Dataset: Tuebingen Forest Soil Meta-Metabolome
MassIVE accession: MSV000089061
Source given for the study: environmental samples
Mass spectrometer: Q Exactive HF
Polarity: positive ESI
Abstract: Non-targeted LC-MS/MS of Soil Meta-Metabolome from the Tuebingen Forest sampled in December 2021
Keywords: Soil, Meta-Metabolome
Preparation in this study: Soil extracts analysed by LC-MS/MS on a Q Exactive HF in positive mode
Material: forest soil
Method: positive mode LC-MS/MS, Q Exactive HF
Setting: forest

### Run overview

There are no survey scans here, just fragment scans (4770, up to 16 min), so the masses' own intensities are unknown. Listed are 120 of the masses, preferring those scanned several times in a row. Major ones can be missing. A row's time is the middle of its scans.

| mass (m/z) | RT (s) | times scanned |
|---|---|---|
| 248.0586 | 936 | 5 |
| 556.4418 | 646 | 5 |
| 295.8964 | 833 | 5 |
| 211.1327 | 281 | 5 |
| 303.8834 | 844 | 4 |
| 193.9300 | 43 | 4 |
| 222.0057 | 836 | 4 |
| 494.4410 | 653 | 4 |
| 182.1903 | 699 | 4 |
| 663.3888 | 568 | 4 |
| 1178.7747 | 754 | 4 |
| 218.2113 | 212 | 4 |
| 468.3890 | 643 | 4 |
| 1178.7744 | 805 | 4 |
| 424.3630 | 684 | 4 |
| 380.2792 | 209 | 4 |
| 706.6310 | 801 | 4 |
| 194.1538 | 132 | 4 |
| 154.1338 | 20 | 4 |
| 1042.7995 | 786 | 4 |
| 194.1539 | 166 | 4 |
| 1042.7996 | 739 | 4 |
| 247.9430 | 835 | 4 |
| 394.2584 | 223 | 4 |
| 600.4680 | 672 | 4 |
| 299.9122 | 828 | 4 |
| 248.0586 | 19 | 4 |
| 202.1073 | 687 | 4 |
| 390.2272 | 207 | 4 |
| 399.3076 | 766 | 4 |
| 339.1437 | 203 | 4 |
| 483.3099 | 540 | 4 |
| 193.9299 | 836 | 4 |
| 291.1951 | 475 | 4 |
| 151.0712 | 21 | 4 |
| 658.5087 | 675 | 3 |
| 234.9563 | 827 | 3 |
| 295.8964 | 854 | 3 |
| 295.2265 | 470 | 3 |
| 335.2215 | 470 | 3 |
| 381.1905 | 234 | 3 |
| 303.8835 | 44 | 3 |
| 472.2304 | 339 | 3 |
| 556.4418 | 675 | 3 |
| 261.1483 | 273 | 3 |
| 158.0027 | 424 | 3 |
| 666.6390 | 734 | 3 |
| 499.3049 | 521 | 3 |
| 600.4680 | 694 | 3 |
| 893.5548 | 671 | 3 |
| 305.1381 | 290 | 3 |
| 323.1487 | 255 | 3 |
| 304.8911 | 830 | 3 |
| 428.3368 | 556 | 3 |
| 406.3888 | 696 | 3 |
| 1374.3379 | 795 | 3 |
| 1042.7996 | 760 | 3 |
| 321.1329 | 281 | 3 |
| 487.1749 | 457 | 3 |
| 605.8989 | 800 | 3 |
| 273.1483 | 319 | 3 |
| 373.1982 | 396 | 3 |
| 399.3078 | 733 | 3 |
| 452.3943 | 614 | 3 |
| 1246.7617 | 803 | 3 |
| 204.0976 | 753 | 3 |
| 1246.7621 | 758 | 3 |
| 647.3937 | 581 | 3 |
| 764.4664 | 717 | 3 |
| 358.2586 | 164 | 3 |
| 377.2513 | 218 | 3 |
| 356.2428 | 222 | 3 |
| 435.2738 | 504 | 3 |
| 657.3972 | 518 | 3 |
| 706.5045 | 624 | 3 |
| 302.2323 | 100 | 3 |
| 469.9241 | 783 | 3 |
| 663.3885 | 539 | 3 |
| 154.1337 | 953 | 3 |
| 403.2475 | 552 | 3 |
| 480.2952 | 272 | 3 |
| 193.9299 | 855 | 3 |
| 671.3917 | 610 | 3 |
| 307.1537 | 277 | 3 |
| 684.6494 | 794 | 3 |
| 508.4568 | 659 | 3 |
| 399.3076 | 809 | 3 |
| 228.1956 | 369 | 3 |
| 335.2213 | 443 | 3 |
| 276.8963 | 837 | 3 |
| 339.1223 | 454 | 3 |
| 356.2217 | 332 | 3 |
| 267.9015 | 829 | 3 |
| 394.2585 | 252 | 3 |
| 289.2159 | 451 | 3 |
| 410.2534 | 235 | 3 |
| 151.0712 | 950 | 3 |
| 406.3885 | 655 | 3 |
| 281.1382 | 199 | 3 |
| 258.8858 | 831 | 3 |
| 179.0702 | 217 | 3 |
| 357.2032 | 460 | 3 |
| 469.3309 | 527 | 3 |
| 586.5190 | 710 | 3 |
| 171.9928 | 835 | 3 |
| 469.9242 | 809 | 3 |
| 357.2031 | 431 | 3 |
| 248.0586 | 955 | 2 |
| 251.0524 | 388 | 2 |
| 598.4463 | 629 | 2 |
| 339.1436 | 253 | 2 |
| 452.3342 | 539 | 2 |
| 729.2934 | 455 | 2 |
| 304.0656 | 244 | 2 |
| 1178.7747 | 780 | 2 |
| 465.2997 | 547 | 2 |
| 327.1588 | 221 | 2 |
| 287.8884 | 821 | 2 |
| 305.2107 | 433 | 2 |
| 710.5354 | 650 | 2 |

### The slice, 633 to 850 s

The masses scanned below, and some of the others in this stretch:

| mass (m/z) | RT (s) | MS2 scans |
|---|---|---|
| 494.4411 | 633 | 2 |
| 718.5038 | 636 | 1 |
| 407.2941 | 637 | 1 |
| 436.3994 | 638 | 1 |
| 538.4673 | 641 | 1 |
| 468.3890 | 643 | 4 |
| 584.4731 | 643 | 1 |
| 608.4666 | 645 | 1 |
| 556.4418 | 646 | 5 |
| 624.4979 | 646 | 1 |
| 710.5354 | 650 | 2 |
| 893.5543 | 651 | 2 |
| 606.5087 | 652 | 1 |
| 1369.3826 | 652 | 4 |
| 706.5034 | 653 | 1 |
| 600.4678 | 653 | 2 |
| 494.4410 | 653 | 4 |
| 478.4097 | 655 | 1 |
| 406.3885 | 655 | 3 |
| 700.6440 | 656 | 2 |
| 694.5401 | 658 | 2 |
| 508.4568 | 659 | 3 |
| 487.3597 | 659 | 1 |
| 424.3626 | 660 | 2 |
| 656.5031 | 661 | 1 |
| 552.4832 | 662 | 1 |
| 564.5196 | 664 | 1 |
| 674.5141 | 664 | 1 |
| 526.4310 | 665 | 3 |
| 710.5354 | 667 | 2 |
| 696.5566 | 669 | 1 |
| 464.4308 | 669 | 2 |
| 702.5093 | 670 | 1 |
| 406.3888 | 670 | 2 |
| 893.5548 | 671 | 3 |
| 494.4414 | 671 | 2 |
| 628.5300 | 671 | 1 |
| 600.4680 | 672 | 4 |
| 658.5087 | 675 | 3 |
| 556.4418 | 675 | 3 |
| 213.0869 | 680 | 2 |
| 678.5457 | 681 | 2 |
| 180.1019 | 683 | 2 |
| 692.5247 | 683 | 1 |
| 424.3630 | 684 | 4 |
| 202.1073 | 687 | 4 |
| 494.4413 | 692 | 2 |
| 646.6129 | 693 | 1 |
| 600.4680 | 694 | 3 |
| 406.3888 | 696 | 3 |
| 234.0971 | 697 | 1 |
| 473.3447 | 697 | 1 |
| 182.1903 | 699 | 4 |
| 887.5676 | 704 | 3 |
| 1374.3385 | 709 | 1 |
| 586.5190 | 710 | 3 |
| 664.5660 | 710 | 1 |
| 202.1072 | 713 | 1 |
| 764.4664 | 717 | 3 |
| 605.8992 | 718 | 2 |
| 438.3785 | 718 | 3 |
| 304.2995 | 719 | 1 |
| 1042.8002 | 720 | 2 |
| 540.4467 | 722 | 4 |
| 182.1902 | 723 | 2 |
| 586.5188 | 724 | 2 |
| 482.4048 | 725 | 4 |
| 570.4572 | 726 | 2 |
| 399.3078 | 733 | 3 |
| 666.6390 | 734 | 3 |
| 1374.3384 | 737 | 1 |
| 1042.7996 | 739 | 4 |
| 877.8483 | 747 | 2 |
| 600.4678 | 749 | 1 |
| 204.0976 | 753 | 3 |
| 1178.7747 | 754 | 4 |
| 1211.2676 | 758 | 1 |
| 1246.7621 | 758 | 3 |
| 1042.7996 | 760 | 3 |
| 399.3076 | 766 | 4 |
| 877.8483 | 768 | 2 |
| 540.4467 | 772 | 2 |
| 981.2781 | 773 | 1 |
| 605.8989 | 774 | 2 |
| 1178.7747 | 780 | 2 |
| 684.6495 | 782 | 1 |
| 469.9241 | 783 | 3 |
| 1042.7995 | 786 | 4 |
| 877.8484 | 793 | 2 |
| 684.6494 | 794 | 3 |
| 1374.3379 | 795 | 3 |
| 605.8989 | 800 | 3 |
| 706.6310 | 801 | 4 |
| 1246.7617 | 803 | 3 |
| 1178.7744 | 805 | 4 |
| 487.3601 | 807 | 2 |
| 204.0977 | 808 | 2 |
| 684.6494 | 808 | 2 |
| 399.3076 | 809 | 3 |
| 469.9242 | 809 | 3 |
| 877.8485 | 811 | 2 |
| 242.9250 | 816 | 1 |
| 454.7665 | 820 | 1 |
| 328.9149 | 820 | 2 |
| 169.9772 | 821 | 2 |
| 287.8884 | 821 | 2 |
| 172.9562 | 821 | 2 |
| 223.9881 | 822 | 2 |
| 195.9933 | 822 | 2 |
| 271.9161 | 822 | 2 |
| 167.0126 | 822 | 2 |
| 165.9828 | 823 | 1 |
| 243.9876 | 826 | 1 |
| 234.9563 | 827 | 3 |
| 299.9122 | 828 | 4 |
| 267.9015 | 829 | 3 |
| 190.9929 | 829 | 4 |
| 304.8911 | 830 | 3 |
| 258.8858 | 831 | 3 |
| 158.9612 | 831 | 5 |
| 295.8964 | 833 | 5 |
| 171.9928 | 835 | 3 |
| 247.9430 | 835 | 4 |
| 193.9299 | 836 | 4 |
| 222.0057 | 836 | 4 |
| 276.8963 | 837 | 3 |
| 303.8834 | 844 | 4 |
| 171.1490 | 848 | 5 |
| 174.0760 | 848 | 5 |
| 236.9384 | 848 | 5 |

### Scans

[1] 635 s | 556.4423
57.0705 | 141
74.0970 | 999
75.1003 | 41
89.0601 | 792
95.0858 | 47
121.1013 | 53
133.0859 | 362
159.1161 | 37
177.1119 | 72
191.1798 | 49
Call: Ion formula C28H62NO9+; adduct and structure open. Class: Organooxygen compounds.
Assigned peaks:
191.1798: C14H23+
177.1119: C8H17O4+
95.0858: C7H11+
89.0601: C4H9O2+
57.0705: C4H9+

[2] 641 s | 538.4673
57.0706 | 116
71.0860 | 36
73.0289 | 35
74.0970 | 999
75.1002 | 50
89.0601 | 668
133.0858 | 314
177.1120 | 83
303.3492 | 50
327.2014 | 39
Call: Best ion formula, uncertain: C29H64NO7+.
Assigned peaks:
57.0706: C4H9+

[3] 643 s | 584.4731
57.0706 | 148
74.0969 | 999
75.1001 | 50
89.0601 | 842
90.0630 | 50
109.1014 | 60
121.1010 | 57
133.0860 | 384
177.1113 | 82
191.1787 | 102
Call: Ion formula C30H66NO9+; adduct and structure open.
Assigned peaks:
191.1787: C14H23+
177.1113: C8H17O4+
109.1014: C8H13+
89.0601: C4H9O2+
57.0706: C4H9+

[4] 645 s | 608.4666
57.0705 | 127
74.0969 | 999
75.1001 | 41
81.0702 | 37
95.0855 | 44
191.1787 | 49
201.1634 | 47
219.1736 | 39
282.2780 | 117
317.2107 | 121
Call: Best ion formula, uncertain: C39H62NO4+.
Assigned peaks:
317.2107: C20H29O3+
201.1634: C15H21+
191.1787: C14H23+
95.0855: C7H11+
57.0705: C4H9+

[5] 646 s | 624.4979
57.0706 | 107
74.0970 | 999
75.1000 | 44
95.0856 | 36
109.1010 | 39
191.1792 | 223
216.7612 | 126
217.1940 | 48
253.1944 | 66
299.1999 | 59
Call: Ion formula C40H66NO4+; adduct and structure open.
Assigned peaks:
299.1999: C20H27O2+
253.1944: C19H25+
191.1792: C14H23+
57.0706: C4H9+

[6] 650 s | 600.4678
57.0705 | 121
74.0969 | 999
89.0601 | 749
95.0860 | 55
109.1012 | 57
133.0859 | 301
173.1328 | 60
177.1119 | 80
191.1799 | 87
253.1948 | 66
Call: Ion formula C30H66NO10+; adduct and structure open. Class: Organooxygen compounds.
Assigned peaks:
253.1948: C19H25+
191.1799: C14H23+
177.1119: C8H17O4+
109.1012: C8H13+
95.0860: C7H11+
89.0601: C4H9O2+
57.0705: C4H9+

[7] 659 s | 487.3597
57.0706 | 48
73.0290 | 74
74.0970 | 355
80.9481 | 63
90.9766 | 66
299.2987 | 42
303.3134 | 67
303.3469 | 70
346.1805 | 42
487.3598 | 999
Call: Ion formula C25H52NaO7+; adduct and structure open. This ion alone may not settle the call.

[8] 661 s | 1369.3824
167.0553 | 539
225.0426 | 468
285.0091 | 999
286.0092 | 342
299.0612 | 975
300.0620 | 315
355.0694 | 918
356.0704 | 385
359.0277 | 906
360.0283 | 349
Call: Likely siloxane background ion.

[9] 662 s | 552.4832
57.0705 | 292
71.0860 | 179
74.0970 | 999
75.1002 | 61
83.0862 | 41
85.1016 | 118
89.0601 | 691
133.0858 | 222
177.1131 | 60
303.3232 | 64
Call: Ion formula C30H66NO7+; adduct and structure open. Class: Organooxygen compounds.
Assigned peaks:
85.1016: C6H13+
83.0862: C6H11+
71.0860: C5H11+
57.0705: C4H9+

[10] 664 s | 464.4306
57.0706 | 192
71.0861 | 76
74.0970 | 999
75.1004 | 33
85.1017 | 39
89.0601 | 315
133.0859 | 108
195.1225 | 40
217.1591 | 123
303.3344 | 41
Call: Ion formula C26H58NO5+; adduct and structure open. A better scan would help confirm this.
Assigned peaks:
71.0861: C5H11+
57.0706: C4H9+

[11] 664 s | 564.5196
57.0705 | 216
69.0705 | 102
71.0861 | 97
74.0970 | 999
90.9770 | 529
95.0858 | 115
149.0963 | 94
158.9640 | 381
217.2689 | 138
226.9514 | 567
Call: By mass alone: 95.0858 C7H11+. Formula: undetermined. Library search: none.

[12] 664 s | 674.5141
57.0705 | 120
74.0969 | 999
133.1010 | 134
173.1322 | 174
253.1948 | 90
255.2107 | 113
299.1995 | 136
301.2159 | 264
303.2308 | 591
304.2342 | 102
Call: By mass alone: 74.0969 C4H12N+. Formula: undetermined. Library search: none.

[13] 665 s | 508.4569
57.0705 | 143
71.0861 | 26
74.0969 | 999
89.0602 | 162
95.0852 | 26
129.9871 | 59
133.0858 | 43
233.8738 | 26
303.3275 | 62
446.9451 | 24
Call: Ion formula C28H62NO6+; adduct and structure open. A better scan would help confirm this.
Assigned peaks:
57.0705: C4H9+

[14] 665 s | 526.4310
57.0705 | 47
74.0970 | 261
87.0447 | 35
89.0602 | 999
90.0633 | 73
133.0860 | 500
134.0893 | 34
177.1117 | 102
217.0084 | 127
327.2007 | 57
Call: Best ion formula, uncertain: C27H60NO8+. Class: Organooxygen compounds.
Assigned peaks:
327.2007: C14H31O8+
57.0705: C4H9+

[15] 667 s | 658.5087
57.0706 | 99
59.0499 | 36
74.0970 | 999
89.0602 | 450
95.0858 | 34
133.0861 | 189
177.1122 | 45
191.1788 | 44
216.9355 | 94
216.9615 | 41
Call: Ion formula C33H72NO11+; adduct and structure open. A better scan would help confirm this.
Assigned peaks:
191.1788: C14H23+
177.1122: C8H17O4+
89.0602: C4H9O2+
57.0706: C4H9+

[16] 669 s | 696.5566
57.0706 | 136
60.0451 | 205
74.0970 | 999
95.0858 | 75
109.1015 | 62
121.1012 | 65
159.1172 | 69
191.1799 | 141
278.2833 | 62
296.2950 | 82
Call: By mass alone: 109.1015 C8H13+, 95.0858 C7H11+. Formula: undetermined. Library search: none.

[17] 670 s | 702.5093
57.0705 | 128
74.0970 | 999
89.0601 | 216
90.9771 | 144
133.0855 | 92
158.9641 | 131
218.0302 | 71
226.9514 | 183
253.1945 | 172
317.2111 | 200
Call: By mass alone: 89.0601 C4H9O2+. Formula: undetermined. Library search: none.

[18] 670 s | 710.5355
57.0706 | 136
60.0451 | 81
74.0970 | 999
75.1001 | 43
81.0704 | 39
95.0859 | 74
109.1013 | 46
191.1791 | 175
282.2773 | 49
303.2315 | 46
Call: Best ion formula, uncertain: C44H72NO6+.
Assigned peaks:
303.2315: C20H31O2+
191.1791: C14H23+
109.1013: C8H13+
95.0859: C7H11+
57.0706: C4H9+

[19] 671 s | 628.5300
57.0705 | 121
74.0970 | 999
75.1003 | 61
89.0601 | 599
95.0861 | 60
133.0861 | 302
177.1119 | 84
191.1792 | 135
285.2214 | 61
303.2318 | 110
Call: Ion formula C40H70NO4+; adduct and structure open.
Assigned peaks:
303.2318: C20H31O2+
285.2214: C20H29O+
191.1792: C14H23+
95.0861: C7H11+
57.0705: C4H9+

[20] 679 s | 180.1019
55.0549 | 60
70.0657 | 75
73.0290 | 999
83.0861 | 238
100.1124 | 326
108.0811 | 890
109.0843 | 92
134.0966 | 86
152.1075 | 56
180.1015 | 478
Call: Ion formula C10H14NO2+; adduct and structure open.
Assigned peaks:
180.1015: C10H14NO2+ precursor
152.1075: C9H14NO+
134.0966: C9H12N+
108.0811: C7H10N+
83.0861: C6H11+
73.0290: C3H5O2+
70.0657: C4H8N+
55.0549: C4H7+

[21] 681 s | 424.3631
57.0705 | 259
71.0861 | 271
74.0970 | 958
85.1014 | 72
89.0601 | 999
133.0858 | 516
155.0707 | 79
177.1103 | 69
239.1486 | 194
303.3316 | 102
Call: Ion formula C22H50NO6+; adduct and structure open. Class: Organooxygen compounds.
Assigned peaks:
239.1486: C10H23O6+
155.0707: C8H11O3+
85.1014: C6H13+
71.0861: C5H11+
57.0705: C4H9+

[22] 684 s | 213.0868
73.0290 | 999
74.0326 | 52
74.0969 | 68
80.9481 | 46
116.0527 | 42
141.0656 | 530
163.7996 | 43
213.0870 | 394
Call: Ion formula C9H13N2O4+; adduct and structure open.
Assigned peaks:
213.0870: C9H13N2O4+ precursor
141.0656: C6H9N2O2+
73.0290: C3H5O2+

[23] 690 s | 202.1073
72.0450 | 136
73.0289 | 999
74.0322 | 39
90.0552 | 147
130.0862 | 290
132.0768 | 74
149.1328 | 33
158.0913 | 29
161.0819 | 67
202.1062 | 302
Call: Ion formula C9H16NO4+; adduct and structure open.
Assigned peaks:
202.1062: C9H16NO4+ precursor
130.0862: C6H12NO2+
90.0552: C3H8NO2+
73.0289: C3H5O2+
72.0450: C3H6NO+

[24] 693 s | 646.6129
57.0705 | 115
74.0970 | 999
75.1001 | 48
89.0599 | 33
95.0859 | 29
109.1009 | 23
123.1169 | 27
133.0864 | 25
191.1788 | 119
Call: Best ion formula, uncertain: C42H80NO3+.
Assigned peaks:
191.1788: C14H23+
57.0705: C4H9+

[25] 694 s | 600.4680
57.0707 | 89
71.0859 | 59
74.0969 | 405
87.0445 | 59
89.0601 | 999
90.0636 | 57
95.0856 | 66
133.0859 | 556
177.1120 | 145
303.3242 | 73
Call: Ion formula C30H66NO10+; adduct and structure open.
Assigned peaks:
177.1120: C8H17O4+
95.0856: C7H11+
89.0601: C4H9O2+
87.0445: C4H7O2+
71.0859: C5H11+
57.0707: C4H9+

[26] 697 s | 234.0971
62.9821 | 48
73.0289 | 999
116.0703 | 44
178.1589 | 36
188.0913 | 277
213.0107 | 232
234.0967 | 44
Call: Ion formula C9H16NO6+; adduct and structure open.
Structure candidates for C9H15NO6 [M+H]+, most likely first:
2-[bis(2-formyloxyethyl)amino]ethyl formate, O=COCCN(CCOC=O)CCOC=O (0.42)
3-[bis(2-formyloxyethyl)amino]propanoic acid, O=COCCN(CCOC=O)CCC(=O)O (0.05)
3-[bis(2-carboxyethyl)amino]propanoic acid, O=C(O)CCN(CCC(=O)O)CCC(=O)O (0.04)
something else (0.49)
Assigned peaks:
234.0967: C9H16NO6+ precursor
188.0913: C8H14NO4+
116.0703: C5H10NO2+
73.0289: C3H5O2+

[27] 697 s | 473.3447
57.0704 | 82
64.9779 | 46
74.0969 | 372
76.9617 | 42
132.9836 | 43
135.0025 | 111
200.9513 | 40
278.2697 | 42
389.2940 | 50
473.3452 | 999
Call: Best ion formula, uncertain: C24H50NaO7+. This ion alone may not settle the call.

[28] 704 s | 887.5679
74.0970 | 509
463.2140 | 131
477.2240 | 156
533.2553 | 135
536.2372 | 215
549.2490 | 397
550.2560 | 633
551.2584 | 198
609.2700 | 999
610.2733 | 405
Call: Likely formula C55H74N4O6 ([M+H]+, ion C55H75N4O6+). Class: Tetrapyrroles and derivatives.
Structure candidates for C55H74N4O6 [M+H]+, most likely first:
Bacteriochlorophyll B, CC=C1c2cc3[nH]c4c(c3C)C(=O)C(C(=O)OC)c4c3nc(cc4[nH]c(cc(n2)C1C)c(C(C)=O)c4C)C(C)C3CCC(=O)OCC=C(C)CCCC(C)CCCC(C)CCCC(C)C (0.29)
something else (0.71)
Assigned peaks:
609.2700: C35H37N4O6+
549.2490: C33H33N4O4+
533.2553: C33H33N4O3+
463.2140: C29H27N4O2+
74.0970: C4H12N+

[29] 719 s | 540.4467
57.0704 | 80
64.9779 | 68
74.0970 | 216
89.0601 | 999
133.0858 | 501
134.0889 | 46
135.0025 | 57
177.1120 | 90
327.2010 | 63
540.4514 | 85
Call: Ion formula C28H62NO8+; adduct and structure open. Class: Organooxygen compounds.
Assigned peaks:
540.4514: C28H62NO8+ precursor
327.2010: C14H31O8+
57.0704: C4H9+

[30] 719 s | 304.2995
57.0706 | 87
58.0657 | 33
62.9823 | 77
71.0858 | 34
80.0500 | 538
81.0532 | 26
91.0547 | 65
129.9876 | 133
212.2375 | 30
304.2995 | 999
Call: Cetylpyridinium, CCCCCCCCCCCCCCCC[n+]1ccccc1 or a close isomer (C21H38N, [M]+). Class: Pyridines and derivatives.
Assigned peaks:
304.2995: C21H38N+ precursor
212.2375: C14H30N+
91.0547: C7H7+
80.0500: C5H6N+
71.0858: C5H11+
58.0657: C3H8N+
57.0706: C4H9+

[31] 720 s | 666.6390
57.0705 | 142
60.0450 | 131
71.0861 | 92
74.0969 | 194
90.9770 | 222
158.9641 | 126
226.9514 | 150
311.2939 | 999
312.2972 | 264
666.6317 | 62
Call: Likely formula C42H84NO4 ([M]+, ion C42H84NO4+).
Structure candidates for C42H84NO4 [M]+, most likely first:
dimethylbis[2-(octadecanoyloxy)ethyl]azanium, CCCCCCCCCCCCCCCCCC(=O)OCC[N+](C)(C)CCOC(=O)CCCCCCCCCCCCCCCCC (0.34)
something else (0.66)
Assigned peaks:
311.2939: C20H39O2+
74.0969: C4H12N+
71.0861: C5H11+
60.0450: C2H6NO+
57.0705: C4H9+

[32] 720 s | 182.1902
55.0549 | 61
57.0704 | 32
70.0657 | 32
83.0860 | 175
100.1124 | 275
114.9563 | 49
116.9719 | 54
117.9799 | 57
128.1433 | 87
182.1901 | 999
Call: Ion formula C12H24N+; adduct and structure open. Class: Organonitrogen compounds.
Assigned peaks:
182.1901: C12H24N+ precursor
128.1433: C8H18N+
100.1124: C6H14N+
83.0860: C6H11+
70.0657: C4H8N+
57.0704: C4H9+
55.0549: C4H7+

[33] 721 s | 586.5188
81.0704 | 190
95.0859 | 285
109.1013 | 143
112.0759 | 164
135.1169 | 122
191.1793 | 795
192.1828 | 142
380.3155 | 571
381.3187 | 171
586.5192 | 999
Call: Level 4: C38H67NO3 | [M+H]+.
Assigned peaks:
586.5192: C38H68NO3+ precursor
380.3155: C23H42NO3+
191.1793: C14H23+
112.0759: C6H10NO+
109.1013: C8H13+
95.0859: C7H11+
81.0704: C6H9+

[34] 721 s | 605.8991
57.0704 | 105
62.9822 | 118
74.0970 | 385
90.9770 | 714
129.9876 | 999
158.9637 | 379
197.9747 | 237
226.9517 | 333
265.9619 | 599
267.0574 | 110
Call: Likely inorganic or metal-containing ion.

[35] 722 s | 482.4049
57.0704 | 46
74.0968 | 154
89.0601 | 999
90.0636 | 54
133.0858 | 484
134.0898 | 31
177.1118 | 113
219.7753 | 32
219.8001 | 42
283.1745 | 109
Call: Likely formula C25H52O7 ([M+NH4]+, ion C25H56NO7+). Class: Organooxygen compounds.
Structure candidates for C25H52O7 [M+NH4]+, most likely first:
CCCCCCCCCCCCCOCCOCCOCCOCCOCCOCCO (0.21)
CCCCCCCCCCCC(C)OCCOCCOCCOCCOCCOCCO (in silico) (0.12)
CC(C)CCCCCCCCCCOCCOCCOCCOCCOCCOCCO (0.03)
something else (0.64)
Assigned peaks:
283.1745: C12H27O7+
57.0704: C4H9+

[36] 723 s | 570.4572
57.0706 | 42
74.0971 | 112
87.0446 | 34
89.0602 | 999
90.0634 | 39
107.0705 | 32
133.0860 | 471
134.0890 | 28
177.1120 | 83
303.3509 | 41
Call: Likely formula C29H60O9 ([M+NH4]+, ion C29H64NO9+). Class: Organooxygen compounds.
Structure candidates for C29H60O9 [M+NH4]+, most likely first:
CCCCCCCCCCCC(C)OCCOCCOCCOCCOCCOCCOCCOCCO (0.26)
CCCCCCCCCCCCCOCCOCCOCCOCCOCCOCCOCCOCCO (0.14)
CCCCCCCCCCC(CC)OCCOCCOCCOCCOCCOCCOCCOCCO (in silico) (0.04)
CCCCCCC(CCCCCC)OCCOCCOCCOCCOCCOCCOCCOCCO (in silico) (0.03)
something else (0.53)
Assigned peaks:
177.1120: C8H17O4+
89.0602: C4H9O2+
57.0706: C4H9+

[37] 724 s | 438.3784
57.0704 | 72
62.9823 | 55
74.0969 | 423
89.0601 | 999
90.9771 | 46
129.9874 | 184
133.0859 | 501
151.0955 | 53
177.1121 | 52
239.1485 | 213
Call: Ion formula C23H52NO6+; adduct and structure open. Class: Organooxygen compounds.
Assigned peaks:
239.1485: C10H23O6+
57.0704: C4H9+

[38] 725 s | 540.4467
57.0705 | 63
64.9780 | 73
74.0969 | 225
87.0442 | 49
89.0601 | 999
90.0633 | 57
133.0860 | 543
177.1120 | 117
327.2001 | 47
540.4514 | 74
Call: Ion formula C28H62NO8+; adduct and structure open.
Assigned peaks:
540.4514: C28H62NO8+ precursor
87.0442: C4H7O2+
57.0705: C4H9+

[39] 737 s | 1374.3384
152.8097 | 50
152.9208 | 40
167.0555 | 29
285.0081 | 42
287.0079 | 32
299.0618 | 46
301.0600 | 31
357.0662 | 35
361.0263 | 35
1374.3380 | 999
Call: Formula: undetermined. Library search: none.

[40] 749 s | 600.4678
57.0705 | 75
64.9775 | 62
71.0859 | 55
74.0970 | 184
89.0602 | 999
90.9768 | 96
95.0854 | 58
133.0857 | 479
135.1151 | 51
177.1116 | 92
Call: Likely Polidocanol, CCCCCCCCCCCCOCCOCCOCCOCCOCCOCCOCCOCCOCCO or a close isomer (C30H62O10, [M+NH4]+).
Assigned peaks:
177.1116: C8H17O4+
95.0854: C7H11+
89.0602: C4H9O2+
71.0859: C5H11+
57.0705: C4H9+

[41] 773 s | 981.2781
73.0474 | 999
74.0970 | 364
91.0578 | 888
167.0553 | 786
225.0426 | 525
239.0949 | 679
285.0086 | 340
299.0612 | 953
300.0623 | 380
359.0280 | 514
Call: Likely siloxane background ion.

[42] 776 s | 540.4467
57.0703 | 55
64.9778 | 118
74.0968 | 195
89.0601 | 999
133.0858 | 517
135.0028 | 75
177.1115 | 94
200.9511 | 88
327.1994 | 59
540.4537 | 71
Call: Tentatively CCCCCCCCCCCCCCOCCOCCOCCOCCOCCOCCOCCO or a related isomer (C28H58O8, [M+NH4]+).
Structure candidates for C28H58O8 [M+NH4]+, most likely first:
CCCCCCCCCCCCCCOCCOCCOCCOCCOCCOCCOCCO (0.38)
something else (0.62)
Assigned peaks:
57.0703: C4H9+

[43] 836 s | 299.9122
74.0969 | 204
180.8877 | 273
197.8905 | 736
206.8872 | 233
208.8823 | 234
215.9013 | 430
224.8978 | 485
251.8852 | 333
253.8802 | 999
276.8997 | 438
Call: Likely inorganic or metal-containing ion.

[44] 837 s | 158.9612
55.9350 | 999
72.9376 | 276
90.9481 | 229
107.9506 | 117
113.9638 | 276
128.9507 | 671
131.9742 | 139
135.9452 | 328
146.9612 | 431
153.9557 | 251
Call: Likely inorganic or metal-containing ion.

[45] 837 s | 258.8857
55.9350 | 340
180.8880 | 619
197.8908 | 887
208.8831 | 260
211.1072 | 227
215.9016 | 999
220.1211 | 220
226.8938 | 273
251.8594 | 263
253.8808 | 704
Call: Likely inorganic or metal-containing ion.

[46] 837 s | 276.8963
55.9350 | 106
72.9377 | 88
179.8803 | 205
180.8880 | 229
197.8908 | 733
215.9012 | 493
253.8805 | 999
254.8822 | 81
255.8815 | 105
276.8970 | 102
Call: Likely inorganic or metal-containing ion.

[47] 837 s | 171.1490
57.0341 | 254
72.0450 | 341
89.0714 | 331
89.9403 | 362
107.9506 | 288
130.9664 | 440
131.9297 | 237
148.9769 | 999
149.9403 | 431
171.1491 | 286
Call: Ion formula C9H19N2O+; adduct and structure open. A better scan would help confirm this. Some main peaks are unassigned, so the spectrum may be mixed.

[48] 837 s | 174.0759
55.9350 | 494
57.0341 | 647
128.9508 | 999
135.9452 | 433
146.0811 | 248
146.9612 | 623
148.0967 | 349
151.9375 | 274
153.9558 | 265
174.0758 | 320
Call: Best ion formula, uncertain: C7H12NO4+. Some main peaks are unassigned, so the spectrum may be mixed.

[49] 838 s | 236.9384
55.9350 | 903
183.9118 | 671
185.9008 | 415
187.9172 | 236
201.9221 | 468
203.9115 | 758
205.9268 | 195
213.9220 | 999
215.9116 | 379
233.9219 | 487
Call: Likely inorganic or metal-containing ion.

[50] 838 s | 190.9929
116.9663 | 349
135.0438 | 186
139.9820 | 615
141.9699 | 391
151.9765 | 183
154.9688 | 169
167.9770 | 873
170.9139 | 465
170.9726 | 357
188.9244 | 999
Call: Likely inorganic or metal-containing ion.

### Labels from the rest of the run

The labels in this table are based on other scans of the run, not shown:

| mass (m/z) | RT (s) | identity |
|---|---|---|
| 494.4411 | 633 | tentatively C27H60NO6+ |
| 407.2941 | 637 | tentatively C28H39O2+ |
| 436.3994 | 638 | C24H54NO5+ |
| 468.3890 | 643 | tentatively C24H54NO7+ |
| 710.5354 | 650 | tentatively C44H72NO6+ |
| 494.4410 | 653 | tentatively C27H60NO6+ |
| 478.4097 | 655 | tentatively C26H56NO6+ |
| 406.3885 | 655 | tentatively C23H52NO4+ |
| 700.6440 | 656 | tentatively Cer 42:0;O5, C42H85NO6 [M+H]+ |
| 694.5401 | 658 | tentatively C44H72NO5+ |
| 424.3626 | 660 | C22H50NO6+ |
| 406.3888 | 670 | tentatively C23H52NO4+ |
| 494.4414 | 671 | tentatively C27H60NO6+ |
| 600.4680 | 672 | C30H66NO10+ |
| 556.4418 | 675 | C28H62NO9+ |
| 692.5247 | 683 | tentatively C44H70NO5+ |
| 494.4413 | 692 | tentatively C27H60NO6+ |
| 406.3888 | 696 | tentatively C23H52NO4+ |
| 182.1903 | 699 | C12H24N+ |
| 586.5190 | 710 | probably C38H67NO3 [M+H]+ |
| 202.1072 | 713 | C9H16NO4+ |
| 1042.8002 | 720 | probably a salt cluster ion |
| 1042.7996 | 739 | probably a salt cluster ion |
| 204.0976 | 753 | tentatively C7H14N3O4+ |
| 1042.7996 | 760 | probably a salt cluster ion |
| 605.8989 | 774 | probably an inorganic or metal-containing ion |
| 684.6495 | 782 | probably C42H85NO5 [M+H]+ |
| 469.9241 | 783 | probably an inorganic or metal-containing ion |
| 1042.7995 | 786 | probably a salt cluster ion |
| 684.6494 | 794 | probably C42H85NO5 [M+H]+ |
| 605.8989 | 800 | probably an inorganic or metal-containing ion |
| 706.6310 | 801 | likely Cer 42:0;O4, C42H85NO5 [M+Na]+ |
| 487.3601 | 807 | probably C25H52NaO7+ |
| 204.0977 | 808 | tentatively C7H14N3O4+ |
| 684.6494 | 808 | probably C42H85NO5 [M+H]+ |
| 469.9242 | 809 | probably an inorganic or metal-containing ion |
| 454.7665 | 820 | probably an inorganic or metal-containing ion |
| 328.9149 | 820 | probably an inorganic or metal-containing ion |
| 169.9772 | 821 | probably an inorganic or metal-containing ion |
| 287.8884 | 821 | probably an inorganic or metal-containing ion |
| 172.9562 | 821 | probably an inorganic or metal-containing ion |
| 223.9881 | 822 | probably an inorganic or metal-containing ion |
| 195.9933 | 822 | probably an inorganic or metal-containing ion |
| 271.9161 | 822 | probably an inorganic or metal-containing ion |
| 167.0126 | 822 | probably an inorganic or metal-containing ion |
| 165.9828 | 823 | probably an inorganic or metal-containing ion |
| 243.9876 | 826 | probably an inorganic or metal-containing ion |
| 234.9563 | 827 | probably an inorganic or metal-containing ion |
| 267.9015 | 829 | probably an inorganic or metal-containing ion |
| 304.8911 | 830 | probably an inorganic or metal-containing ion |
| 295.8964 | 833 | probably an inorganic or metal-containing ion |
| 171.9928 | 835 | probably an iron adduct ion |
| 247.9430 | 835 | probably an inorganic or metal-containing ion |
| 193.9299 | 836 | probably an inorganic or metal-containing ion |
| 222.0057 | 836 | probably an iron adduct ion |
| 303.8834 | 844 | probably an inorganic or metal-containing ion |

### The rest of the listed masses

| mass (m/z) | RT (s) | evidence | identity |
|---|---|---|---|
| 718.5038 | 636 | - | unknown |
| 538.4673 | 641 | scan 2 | tentatively C29H64NO7+ |
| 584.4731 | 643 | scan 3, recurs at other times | C30H66NO9+ (perhaps background, or a peak's tail) |
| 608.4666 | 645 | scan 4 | tentatively C39H62NO4+ |
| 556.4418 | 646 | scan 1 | C28H62NO9+ |
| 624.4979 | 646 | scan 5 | C40H66NO4+ |
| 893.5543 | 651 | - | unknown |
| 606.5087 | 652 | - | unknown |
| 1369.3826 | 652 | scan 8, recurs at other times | probably a siloxane background ion (perhaps background, or a peak's tail) |
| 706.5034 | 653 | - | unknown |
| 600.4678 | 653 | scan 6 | C30H66NO10+ |
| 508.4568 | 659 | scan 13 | probably C28H62NO6+ |
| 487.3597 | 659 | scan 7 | probably C25H52NaO7+ |
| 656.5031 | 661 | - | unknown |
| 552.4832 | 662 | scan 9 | C30H66NO7+ |
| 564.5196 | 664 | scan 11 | unknown |
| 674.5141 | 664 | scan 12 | unknown |
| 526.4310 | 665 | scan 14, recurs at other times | tentatively C27H60NO8+ (perhaps background, or a peak's tail) |
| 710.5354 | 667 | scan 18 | tentatively C44H72NO6+ |
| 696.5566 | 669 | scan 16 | unknown |
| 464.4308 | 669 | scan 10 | probably C26H58NO5+ |
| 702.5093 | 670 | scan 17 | unknown |
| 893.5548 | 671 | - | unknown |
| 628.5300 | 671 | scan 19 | C40H70NO4+ |
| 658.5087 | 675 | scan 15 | probably C33H72NO11+ |
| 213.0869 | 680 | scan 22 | C9H13N2O4+ |
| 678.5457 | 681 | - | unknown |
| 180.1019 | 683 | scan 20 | C10H14NO2+ |
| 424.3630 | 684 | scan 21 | C22H50NO6+ |
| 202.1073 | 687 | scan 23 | C9H16NO4+ |
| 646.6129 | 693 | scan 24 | tentatively C42H80NO3+ |
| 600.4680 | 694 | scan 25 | C30H66NO10+ |
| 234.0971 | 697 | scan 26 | C9H16NO6+ |
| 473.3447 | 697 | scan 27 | tentatively C24H50NaO7+ |
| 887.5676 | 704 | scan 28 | probably C55H74N4O6 [M+H]+ |
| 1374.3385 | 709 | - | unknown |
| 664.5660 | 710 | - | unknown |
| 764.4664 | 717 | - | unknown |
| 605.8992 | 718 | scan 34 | probably an inorganic or metal-containing ion |
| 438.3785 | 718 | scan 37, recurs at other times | C23H52NO6+ (perhaps background, or a peak's tail) |
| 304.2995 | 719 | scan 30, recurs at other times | Cetylpyridinium or an isomer, C21H38N [M]+, usually a lab contaminant (perhaps background, or a peak's tail) |
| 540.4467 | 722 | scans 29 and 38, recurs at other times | C28H62NO8+ (perhaps background, or a peak's tail) |
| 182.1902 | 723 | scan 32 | C12H24N+ |
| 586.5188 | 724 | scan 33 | probably C38H67NO3 [M+H]+ |
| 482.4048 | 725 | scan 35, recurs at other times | probably C25H52O7 [M+NH4]+ (perhaps background, or a peak's tail) |
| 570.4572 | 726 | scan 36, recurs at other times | probably C29H60O9 [M+NH4]+ (perhaps background, or a peak's tail) |
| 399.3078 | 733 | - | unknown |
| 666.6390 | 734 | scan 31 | probably C42H84NO4 [M]+ |
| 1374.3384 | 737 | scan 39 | unknown |
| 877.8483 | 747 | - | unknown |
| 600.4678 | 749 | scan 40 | likely Polidocanol or an isomer, C30H62O10 [M+NH4]+, usually a lab contaminant |
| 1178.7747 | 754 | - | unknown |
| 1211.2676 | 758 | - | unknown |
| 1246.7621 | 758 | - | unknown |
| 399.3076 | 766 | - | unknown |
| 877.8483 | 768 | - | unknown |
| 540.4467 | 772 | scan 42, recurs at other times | tentatively CCCCCCCCCCCCCCOCCOCCOCCOCCOCCOCCOCCO or an isomer, C28H58O8 [M+NH4]+, usually a lab contaminant (perhaps background, or a peak's tail) |
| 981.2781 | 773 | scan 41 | probably a siloxane background ion |
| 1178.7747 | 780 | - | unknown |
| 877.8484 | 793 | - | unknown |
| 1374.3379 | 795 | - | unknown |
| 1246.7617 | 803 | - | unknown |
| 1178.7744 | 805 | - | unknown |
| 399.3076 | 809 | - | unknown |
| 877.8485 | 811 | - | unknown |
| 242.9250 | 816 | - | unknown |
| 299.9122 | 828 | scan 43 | probably an inorganic or metal-containing ion |
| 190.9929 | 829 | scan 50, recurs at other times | probably an inorganic or metal-containing ion (perhaps background, or a peak's tail) |
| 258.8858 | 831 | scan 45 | probably an inorganic or metal-containing ion |
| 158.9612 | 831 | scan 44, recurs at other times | probably an inorganic or metal-containing ion (perhaps background, or a peak's tail) |
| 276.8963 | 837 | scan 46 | probably an inorganic or metal-containing ion |
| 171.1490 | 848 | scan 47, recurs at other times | probably C9H19N2O+ (the spectrum may be mixed) (perhaps background, or a peak's tail) |
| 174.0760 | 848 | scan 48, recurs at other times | tentatively C7H12NO4+ (the spectrum may be mixed) (perhaps background, or a peak's tail) |
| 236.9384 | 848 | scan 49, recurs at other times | probably an inorganic or metal-containing ion (perhaps background, or a peak's tail) |